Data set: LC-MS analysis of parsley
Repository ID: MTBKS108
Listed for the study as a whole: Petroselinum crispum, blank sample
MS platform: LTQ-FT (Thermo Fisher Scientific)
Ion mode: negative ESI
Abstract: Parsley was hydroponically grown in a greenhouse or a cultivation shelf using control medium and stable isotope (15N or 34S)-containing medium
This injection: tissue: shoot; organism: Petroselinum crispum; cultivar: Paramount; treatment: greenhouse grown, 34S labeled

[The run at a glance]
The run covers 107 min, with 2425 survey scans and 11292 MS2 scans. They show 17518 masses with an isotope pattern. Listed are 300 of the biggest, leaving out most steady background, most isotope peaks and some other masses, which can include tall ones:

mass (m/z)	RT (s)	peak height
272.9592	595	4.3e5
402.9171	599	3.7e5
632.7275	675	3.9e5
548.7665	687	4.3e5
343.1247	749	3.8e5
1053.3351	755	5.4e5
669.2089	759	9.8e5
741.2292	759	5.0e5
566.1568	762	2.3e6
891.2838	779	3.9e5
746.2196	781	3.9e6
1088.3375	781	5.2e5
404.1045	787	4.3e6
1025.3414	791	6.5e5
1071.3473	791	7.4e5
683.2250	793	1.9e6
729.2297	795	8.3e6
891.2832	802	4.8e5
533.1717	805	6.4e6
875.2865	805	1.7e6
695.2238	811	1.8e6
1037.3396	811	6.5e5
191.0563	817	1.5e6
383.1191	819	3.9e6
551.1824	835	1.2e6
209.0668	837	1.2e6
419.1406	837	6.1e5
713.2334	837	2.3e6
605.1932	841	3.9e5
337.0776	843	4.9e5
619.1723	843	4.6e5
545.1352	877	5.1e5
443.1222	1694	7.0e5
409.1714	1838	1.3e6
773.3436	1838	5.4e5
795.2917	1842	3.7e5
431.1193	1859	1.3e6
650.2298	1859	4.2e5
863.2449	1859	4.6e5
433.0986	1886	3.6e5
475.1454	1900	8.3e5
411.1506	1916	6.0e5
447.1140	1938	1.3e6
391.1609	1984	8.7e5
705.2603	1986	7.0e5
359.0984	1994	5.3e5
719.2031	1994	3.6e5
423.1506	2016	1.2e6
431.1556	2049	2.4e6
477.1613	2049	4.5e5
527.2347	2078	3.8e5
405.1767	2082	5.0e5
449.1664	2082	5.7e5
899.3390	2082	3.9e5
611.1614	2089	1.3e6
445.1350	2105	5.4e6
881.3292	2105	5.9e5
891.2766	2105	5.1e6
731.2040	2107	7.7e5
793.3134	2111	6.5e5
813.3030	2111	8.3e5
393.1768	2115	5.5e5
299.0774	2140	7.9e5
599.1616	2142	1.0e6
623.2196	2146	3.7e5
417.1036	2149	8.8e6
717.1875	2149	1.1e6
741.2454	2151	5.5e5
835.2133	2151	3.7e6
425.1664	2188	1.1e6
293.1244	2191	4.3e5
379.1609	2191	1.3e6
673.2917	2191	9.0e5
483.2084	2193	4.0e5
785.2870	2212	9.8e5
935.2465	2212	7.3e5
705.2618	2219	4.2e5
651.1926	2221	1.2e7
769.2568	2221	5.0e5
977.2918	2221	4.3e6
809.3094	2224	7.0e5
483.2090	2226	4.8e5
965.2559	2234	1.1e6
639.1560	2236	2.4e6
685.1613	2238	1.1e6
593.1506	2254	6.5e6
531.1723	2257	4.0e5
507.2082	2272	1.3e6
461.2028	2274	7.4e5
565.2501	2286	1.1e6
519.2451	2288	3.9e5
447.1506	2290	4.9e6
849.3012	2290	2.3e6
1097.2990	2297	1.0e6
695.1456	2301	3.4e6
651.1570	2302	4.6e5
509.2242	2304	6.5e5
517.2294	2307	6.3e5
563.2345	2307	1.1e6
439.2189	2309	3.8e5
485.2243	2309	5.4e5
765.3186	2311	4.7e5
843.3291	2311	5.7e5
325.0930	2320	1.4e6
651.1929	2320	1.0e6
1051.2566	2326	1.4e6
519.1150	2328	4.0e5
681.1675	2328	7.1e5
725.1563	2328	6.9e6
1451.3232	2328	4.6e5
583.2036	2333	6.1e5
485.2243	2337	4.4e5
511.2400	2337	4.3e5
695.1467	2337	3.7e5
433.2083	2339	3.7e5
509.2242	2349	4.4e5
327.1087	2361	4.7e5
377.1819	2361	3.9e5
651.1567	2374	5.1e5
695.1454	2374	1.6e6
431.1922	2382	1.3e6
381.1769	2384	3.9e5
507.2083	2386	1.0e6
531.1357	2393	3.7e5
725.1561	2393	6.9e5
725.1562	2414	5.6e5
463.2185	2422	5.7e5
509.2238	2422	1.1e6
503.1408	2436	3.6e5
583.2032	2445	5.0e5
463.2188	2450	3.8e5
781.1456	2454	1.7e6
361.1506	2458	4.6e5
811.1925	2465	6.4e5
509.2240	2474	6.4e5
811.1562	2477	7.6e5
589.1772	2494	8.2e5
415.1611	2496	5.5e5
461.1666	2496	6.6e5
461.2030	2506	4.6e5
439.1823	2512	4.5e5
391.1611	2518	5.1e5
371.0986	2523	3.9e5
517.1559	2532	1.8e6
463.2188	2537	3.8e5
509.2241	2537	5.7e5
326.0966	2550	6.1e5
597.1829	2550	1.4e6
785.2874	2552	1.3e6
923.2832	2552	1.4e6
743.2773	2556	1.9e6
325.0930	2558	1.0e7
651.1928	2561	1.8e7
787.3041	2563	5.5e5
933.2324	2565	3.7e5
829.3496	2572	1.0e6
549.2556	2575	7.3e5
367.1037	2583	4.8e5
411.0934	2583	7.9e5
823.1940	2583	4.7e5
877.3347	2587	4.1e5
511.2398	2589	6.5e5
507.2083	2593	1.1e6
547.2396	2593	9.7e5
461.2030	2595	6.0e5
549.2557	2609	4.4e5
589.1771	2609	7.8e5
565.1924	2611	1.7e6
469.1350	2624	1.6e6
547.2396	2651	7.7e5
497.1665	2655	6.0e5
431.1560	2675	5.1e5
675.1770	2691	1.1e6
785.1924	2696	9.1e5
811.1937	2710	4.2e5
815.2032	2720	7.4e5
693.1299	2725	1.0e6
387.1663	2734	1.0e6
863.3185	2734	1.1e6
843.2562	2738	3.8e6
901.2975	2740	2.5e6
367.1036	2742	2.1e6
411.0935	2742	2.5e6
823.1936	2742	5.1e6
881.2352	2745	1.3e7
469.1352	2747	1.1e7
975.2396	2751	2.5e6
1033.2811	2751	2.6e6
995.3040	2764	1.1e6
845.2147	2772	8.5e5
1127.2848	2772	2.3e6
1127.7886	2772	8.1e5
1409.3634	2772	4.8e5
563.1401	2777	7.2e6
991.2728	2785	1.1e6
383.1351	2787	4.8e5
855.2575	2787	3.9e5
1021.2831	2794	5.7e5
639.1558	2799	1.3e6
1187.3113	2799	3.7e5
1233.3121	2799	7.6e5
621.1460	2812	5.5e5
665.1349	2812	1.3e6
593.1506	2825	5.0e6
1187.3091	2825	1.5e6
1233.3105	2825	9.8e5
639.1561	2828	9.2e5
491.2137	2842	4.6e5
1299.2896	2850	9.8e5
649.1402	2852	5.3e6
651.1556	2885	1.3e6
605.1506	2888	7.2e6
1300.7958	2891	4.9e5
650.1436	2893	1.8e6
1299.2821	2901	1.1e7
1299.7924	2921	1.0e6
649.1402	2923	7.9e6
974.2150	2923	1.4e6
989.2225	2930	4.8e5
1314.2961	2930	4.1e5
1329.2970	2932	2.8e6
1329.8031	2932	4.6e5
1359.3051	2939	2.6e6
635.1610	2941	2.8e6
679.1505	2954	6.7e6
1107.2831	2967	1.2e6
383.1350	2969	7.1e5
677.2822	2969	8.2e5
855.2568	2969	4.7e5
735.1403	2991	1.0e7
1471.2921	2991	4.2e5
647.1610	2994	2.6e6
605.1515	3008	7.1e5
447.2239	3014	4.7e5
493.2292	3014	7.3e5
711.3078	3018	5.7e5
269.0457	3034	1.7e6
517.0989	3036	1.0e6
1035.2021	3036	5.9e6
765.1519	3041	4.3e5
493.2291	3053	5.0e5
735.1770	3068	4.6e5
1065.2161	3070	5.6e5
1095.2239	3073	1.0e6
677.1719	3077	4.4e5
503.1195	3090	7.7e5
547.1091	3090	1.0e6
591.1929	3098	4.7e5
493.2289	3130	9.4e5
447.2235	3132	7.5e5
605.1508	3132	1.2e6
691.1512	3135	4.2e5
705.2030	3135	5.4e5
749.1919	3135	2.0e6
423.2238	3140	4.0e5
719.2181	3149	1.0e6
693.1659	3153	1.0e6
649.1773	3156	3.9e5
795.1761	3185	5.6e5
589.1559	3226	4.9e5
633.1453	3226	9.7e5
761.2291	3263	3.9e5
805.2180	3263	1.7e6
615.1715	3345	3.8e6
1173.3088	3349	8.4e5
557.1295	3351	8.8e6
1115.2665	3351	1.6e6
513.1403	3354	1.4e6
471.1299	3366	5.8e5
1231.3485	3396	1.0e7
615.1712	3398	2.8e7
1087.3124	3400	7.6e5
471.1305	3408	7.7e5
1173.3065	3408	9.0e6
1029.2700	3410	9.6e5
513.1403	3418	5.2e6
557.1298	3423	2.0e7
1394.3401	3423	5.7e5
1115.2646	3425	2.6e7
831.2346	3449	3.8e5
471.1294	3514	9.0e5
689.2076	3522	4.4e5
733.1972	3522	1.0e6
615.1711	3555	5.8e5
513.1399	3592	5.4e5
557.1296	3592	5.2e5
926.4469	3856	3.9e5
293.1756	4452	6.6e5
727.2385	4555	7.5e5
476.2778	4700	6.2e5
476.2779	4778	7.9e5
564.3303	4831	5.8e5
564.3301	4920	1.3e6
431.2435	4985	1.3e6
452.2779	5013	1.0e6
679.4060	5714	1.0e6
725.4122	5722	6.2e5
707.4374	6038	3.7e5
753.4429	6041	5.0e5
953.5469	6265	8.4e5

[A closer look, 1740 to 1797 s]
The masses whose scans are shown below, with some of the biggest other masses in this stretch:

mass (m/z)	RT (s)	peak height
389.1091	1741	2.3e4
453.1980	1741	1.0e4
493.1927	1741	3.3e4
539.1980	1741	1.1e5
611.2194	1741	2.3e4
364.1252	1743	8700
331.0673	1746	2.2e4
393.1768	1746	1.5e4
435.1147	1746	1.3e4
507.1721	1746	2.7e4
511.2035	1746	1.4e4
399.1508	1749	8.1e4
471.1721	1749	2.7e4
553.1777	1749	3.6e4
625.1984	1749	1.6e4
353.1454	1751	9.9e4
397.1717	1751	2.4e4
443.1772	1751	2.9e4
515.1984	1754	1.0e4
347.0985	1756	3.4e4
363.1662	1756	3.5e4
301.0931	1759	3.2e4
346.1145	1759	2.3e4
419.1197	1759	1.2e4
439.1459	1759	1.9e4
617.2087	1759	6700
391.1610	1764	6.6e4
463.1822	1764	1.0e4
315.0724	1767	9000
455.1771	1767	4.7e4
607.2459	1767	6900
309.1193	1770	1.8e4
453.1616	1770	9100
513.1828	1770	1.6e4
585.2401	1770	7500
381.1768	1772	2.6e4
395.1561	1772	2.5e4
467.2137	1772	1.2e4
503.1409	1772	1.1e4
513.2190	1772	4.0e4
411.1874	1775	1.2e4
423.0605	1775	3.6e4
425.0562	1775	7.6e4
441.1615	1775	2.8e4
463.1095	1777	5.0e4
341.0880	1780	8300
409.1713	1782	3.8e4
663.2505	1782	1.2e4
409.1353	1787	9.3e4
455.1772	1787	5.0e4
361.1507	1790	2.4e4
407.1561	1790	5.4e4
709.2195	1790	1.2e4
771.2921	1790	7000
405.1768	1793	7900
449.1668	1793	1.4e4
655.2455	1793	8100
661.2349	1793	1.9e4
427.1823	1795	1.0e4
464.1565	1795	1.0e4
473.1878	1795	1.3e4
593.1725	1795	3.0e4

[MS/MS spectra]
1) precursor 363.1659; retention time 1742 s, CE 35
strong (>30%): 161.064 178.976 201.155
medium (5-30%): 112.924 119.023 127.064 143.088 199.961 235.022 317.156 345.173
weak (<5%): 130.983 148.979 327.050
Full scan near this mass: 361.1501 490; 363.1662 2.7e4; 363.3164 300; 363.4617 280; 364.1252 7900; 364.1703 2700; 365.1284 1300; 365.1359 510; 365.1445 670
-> Ion formula C16H27O9-; adduct and structure open. A better scan would help confirm this. Some main peaks are unassigned, so the spectrum may be mixed.

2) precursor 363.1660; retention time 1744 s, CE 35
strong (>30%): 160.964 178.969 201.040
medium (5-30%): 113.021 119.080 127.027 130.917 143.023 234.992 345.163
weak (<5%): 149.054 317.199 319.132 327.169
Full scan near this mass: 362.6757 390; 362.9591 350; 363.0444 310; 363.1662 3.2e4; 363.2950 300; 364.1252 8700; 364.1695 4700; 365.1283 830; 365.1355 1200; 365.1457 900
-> Ion formula C16H27O9-; adduct and structure open. A better scan would help confirm this. Some main peaks are unassigned, so the spectrum may be mixed.

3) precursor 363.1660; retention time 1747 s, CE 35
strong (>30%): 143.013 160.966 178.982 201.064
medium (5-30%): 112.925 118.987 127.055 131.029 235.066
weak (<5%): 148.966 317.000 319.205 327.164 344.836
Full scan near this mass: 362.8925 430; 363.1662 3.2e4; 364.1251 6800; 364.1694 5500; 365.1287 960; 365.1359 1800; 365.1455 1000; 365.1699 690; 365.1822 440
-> Ion formula C16H27O9-; adduct and structure open. A better scan would help confirm this. Some main peaks are unassigned, so the spectrum may be mixed.

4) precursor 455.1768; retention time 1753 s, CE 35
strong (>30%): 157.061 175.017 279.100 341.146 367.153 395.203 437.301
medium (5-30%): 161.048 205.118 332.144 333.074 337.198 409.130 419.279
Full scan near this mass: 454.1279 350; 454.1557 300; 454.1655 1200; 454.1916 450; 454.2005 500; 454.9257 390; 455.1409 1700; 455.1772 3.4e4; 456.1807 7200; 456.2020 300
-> Ion formula C18H31O13-; adduct and structure open. A better scan would help confirm this. Some main peaks are unassigned, so the spectrum may be mixed.

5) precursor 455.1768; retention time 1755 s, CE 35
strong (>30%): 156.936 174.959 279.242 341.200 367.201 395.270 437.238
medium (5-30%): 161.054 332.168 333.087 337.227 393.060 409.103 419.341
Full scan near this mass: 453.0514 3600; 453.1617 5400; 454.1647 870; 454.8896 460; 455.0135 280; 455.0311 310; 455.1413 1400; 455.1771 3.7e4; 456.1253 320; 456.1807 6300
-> Ion formula probably C18H31O13-. A better scan would help confirm this. Some main peaks are unassigned, so the spectrum may be mixed.

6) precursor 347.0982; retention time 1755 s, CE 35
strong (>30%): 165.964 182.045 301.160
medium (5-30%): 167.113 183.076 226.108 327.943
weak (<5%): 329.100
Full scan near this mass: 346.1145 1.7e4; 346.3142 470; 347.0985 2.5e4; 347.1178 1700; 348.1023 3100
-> Ion formula C14H19O10-; adduct and structure open. Another ion of the same compound would help confirm this. Some main peaks are unassigned, so the spectrum may be mixed.

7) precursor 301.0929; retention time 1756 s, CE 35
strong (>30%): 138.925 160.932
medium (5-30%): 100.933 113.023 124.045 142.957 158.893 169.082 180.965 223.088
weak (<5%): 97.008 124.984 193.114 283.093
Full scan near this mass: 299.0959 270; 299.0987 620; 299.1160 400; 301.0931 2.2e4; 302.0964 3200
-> Ion formula C13H17O8-; adduct and structure open. A better scan would help confirm this. Some main peaks are unassigned, so the spectrum may be mixed.

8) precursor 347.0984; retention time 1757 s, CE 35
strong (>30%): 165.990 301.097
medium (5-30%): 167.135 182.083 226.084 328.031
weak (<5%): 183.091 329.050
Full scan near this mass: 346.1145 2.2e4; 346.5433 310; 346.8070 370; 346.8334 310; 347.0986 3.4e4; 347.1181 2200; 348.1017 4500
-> Ion formula C14H19O10-; adduct and structure open. Another ion of the same compound would help confirm this.

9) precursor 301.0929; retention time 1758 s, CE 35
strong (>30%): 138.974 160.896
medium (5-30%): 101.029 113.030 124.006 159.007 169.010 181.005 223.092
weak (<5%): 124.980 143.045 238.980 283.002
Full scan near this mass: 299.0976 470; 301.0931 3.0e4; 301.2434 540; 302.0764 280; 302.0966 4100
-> Ion formula C13H17O8-; adduct and structure open. A better scan would help confirm this. Some main peaks are unassigned, so the spectrum may be mixed.

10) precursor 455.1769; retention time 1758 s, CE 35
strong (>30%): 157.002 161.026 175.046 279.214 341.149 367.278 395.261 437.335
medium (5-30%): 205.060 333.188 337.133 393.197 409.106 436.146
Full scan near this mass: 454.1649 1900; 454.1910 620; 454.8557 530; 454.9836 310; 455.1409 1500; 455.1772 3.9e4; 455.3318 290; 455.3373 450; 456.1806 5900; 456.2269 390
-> Ion formula probably C18H31O13-. A better scan would help confirm this. Some main peaks are unassigned, so the spectrum may be mixed.

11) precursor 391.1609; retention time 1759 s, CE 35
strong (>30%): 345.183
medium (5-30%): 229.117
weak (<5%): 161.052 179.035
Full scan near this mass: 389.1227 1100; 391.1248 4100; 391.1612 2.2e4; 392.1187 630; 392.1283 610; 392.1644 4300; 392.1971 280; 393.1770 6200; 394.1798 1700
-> Ion formula probably C17H27O10-. A better scan would help confirm this. Some main peaks are unassigned, so the spectrum may be mixed.

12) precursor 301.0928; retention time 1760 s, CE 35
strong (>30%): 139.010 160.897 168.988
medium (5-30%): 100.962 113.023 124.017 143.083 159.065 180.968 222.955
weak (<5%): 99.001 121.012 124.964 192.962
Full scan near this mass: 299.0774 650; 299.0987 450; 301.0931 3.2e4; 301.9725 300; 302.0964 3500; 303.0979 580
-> Ion formula C13H17O8-; adduct and structure open. A better scan would help confirm this. Some main peaks are unassigned, so the spectrum may be mixed.

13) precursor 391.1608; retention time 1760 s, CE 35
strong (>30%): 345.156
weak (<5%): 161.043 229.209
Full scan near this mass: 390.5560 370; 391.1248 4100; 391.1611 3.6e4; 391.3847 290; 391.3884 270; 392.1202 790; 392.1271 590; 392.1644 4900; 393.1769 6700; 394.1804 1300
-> Ion formula probably C17H27O10-. A better scan would help confirm this.
Annotated peaks:
  m/z 345.156 C16H25O8- loss of CH2O2

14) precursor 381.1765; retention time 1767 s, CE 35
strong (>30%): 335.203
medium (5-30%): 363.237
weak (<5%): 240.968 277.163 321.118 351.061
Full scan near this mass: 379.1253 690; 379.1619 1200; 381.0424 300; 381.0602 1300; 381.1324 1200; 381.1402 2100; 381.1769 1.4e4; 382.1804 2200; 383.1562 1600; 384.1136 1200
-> Ion formula probably C16H29O10-. Another ion of the same compound would help confirm this. Some main peaks are unassigned, so the spectrum may be mixed.

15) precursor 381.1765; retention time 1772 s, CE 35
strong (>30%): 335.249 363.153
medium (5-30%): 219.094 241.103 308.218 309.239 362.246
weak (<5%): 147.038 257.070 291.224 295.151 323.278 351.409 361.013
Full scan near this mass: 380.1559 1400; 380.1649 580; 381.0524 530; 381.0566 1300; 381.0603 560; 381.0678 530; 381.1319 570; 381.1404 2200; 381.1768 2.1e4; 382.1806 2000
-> Ion formula probably C16H29O10-. Another ion of the same compound would help confirm this. Some main peaks are unassigned, so the spectrum may be mixed.

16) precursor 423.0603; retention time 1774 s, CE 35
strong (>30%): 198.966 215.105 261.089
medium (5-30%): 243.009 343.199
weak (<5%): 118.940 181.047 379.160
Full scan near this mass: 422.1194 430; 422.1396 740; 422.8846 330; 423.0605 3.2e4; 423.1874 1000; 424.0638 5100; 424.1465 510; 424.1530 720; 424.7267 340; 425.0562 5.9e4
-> Ion formula C15H19O12S-; adduct and structure open. A better scan would help confirm this. Some main peaks are unassigned, so the spectrum may be mixed.

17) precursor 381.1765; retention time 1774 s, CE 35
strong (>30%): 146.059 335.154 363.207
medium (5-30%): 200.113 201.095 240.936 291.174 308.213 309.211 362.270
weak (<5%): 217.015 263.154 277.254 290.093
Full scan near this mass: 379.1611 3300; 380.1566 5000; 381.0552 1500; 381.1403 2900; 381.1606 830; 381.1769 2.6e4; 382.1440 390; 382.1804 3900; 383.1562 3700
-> Ion formula probably C16H29O10-. Another ion of the same compound would help confirm this. Some main peaks are unassigned, so the spectrum may be mixed.

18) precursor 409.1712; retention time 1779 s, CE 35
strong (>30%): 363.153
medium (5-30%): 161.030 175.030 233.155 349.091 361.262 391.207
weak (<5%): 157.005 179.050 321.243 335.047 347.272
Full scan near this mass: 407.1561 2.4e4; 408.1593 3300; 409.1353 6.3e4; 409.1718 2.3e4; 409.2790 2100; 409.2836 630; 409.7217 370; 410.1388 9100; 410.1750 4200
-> Ion formula probably C17H29O11-. A better scan would help confirm this. Some main peaks are unassigned, so the spectrum may be mixed. The spectrum may be mixed.

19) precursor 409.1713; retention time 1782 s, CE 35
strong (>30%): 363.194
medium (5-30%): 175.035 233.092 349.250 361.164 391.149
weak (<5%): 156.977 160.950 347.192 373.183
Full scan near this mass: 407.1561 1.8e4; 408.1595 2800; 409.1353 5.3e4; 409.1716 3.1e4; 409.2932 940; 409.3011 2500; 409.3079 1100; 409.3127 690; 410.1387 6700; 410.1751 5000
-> Ion formula probably C17H29O11-. A better scan would help confirm this. Some main peaks are unassigned, so the spectrum may be mixed. The spectrum may be mixed.

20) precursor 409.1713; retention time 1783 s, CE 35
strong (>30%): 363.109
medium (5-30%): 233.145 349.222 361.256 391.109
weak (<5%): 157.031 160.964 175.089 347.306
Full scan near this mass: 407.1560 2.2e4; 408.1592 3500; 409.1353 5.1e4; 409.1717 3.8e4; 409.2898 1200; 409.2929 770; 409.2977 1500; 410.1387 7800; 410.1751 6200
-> Ion formula probably C17H29O11-. A better scan would help confirm this. Some main peaks are unassigned, so the spectrum may be mixed. The spectrum may be mixed.

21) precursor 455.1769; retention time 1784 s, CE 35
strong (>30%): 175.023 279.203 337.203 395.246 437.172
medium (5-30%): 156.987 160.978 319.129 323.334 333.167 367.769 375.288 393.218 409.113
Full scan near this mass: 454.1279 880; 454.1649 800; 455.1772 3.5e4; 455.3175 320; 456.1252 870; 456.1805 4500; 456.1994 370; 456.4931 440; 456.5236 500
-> Ion formula probably C18H31O13-. Another ion of the same compound would help confirm this. Some main peaks are unassigned, so the spectrum may be mixed.

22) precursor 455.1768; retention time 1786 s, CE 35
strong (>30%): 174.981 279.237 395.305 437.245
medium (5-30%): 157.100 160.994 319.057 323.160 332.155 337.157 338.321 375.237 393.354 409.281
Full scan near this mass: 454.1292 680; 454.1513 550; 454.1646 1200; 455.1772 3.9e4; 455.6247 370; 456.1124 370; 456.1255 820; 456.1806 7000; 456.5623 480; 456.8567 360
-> Ion formula probably C18H31O13-. Another ion of the same compound would help confirm this. Some main peaks are unassigned, so the spectrum may be mixed.

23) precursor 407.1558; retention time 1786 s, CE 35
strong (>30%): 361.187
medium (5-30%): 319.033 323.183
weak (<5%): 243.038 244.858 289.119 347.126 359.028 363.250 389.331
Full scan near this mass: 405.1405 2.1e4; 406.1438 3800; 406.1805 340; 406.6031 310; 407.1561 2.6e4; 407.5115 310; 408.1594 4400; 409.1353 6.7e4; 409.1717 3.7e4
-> Ion formula probably C17H27O11-. A better scan would help confirm this. Some main peaks are unassigned, so the spectrum may be mixed.

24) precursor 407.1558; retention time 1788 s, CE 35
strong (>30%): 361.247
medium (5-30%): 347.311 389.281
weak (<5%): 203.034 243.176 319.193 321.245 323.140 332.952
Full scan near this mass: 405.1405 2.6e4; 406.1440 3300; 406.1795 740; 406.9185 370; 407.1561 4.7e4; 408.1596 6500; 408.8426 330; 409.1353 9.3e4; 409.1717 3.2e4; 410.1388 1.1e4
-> Ion formula probably C17H27O11-. A better scan would help confirm this. Some main peaks are unassigned, so the spectrum may be mixed.

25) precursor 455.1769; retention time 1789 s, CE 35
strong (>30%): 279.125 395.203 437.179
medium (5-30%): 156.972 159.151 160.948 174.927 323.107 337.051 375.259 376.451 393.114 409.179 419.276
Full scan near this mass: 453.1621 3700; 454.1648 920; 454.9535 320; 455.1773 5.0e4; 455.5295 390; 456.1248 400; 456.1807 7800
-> Ion formula probably C18H31O13-. Another ion of the same compound would help confirm this. Some main peaks are unassigned, so the spectrum may be mixed.

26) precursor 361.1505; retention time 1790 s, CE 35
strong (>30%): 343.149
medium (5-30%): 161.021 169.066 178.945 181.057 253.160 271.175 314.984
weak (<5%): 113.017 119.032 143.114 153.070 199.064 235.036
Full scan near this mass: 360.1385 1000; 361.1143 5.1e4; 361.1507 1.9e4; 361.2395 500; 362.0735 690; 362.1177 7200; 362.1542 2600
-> Ion formula probably C16H25O9-. Another ion of the same compound would help confirm this. Some main peaks are unassigned, so the spectrum may be mixed. The spectrum may be mixed.

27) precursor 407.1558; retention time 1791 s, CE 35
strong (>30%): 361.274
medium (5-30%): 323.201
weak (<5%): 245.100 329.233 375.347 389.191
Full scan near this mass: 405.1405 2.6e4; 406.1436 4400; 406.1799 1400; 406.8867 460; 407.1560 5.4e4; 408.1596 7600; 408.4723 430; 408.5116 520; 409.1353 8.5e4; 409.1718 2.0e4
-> Ion formula probably C17H27O11-. A better scan would help confirm this. Some main peaks are unassigned, so the spectrum may be mixed.

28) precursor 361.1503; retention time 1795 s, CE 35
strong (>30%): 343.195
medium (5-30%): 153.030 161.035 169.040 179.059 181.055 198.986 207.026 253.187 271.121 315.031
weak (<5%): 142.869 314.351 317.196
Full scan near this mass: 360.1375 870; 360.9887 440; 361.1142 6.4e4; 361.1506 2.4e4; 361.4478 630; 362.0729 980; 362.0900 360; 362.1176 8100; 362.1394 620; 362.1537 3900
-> Ion formula probably C16H25O9-. Another ion of the same compound would help confirm this. Some main peaks are unassigned, so the spectrum may be mixed. The spectrum may be mixed.

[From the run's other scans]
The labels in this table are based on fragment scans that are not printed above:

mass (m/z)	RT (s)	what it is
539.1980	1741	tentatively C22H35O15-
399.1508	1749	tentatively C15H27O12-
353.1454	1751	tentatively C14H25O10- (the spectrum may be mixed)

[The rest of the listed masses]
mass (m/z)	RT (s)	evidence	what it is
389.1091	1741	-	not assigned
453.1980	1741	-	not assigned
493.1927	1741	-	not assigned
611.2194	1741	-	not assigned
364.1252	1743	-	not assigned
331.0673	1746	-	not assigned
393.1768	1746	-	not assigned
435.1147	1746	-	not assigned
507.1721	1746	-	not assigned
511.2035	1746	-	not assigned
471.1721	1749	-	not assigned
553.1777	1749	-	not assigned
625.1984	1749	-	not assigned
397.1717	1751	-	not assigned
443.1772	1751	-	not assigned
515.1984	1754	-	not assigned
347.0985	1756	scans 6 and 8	probably C14H19O10- (the spectrum may be mixed)
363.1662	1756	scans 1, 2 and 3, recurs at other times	probably C16H27O9- (the spectrum may be mixed) (perhaps background, or a peak's tail)
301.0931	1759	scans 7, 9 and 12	probably C13H17O8- (the spectrum may be mixed)
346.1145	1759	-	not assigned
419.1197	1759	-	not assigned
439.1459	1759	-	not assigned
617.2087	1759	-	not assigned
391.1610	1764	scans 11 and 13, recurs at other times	tentatively C17H27O10- (the spectrum may be mixed) (perhaps background, or a peak's tail)
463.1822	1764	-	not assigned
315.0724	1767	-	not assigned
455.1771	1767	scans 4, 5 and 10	probably C18H31O13- (the spectrum may be mixed)
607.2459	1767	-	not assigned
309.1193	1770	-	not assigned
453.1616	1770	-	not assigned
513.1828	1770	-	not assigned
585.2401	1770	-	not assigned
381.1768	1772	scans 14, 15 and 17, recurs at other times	tentatively C16H29O10- (the spectrum may be mixed) (perhaps background, or a peak's tail)
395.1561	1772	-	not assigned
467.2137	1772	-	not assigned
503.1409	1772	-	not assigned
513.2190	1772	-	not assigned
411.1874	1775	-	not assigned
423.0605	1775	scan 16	probably C15H19O12S- (the spectrum may be mixed)
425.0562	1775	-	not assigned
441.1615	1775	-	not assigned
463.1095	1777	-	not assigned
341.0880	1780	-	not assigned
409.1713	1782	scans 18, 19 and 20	tentatively C17H29O11- (the spectrum may be mixed)
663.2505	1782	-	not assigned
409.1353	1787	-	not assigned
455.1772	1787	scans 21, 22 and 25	tentatively C18H31O13- (the spectrum may be mixed)
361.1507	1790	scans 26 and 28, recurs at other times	tentatively C16H25O9- (the spectrum may be mixed) (perhaps background, or a peak's tail)
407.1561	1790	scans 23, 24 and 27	tentatively C17H27O11- (the spectrum may be mixed)
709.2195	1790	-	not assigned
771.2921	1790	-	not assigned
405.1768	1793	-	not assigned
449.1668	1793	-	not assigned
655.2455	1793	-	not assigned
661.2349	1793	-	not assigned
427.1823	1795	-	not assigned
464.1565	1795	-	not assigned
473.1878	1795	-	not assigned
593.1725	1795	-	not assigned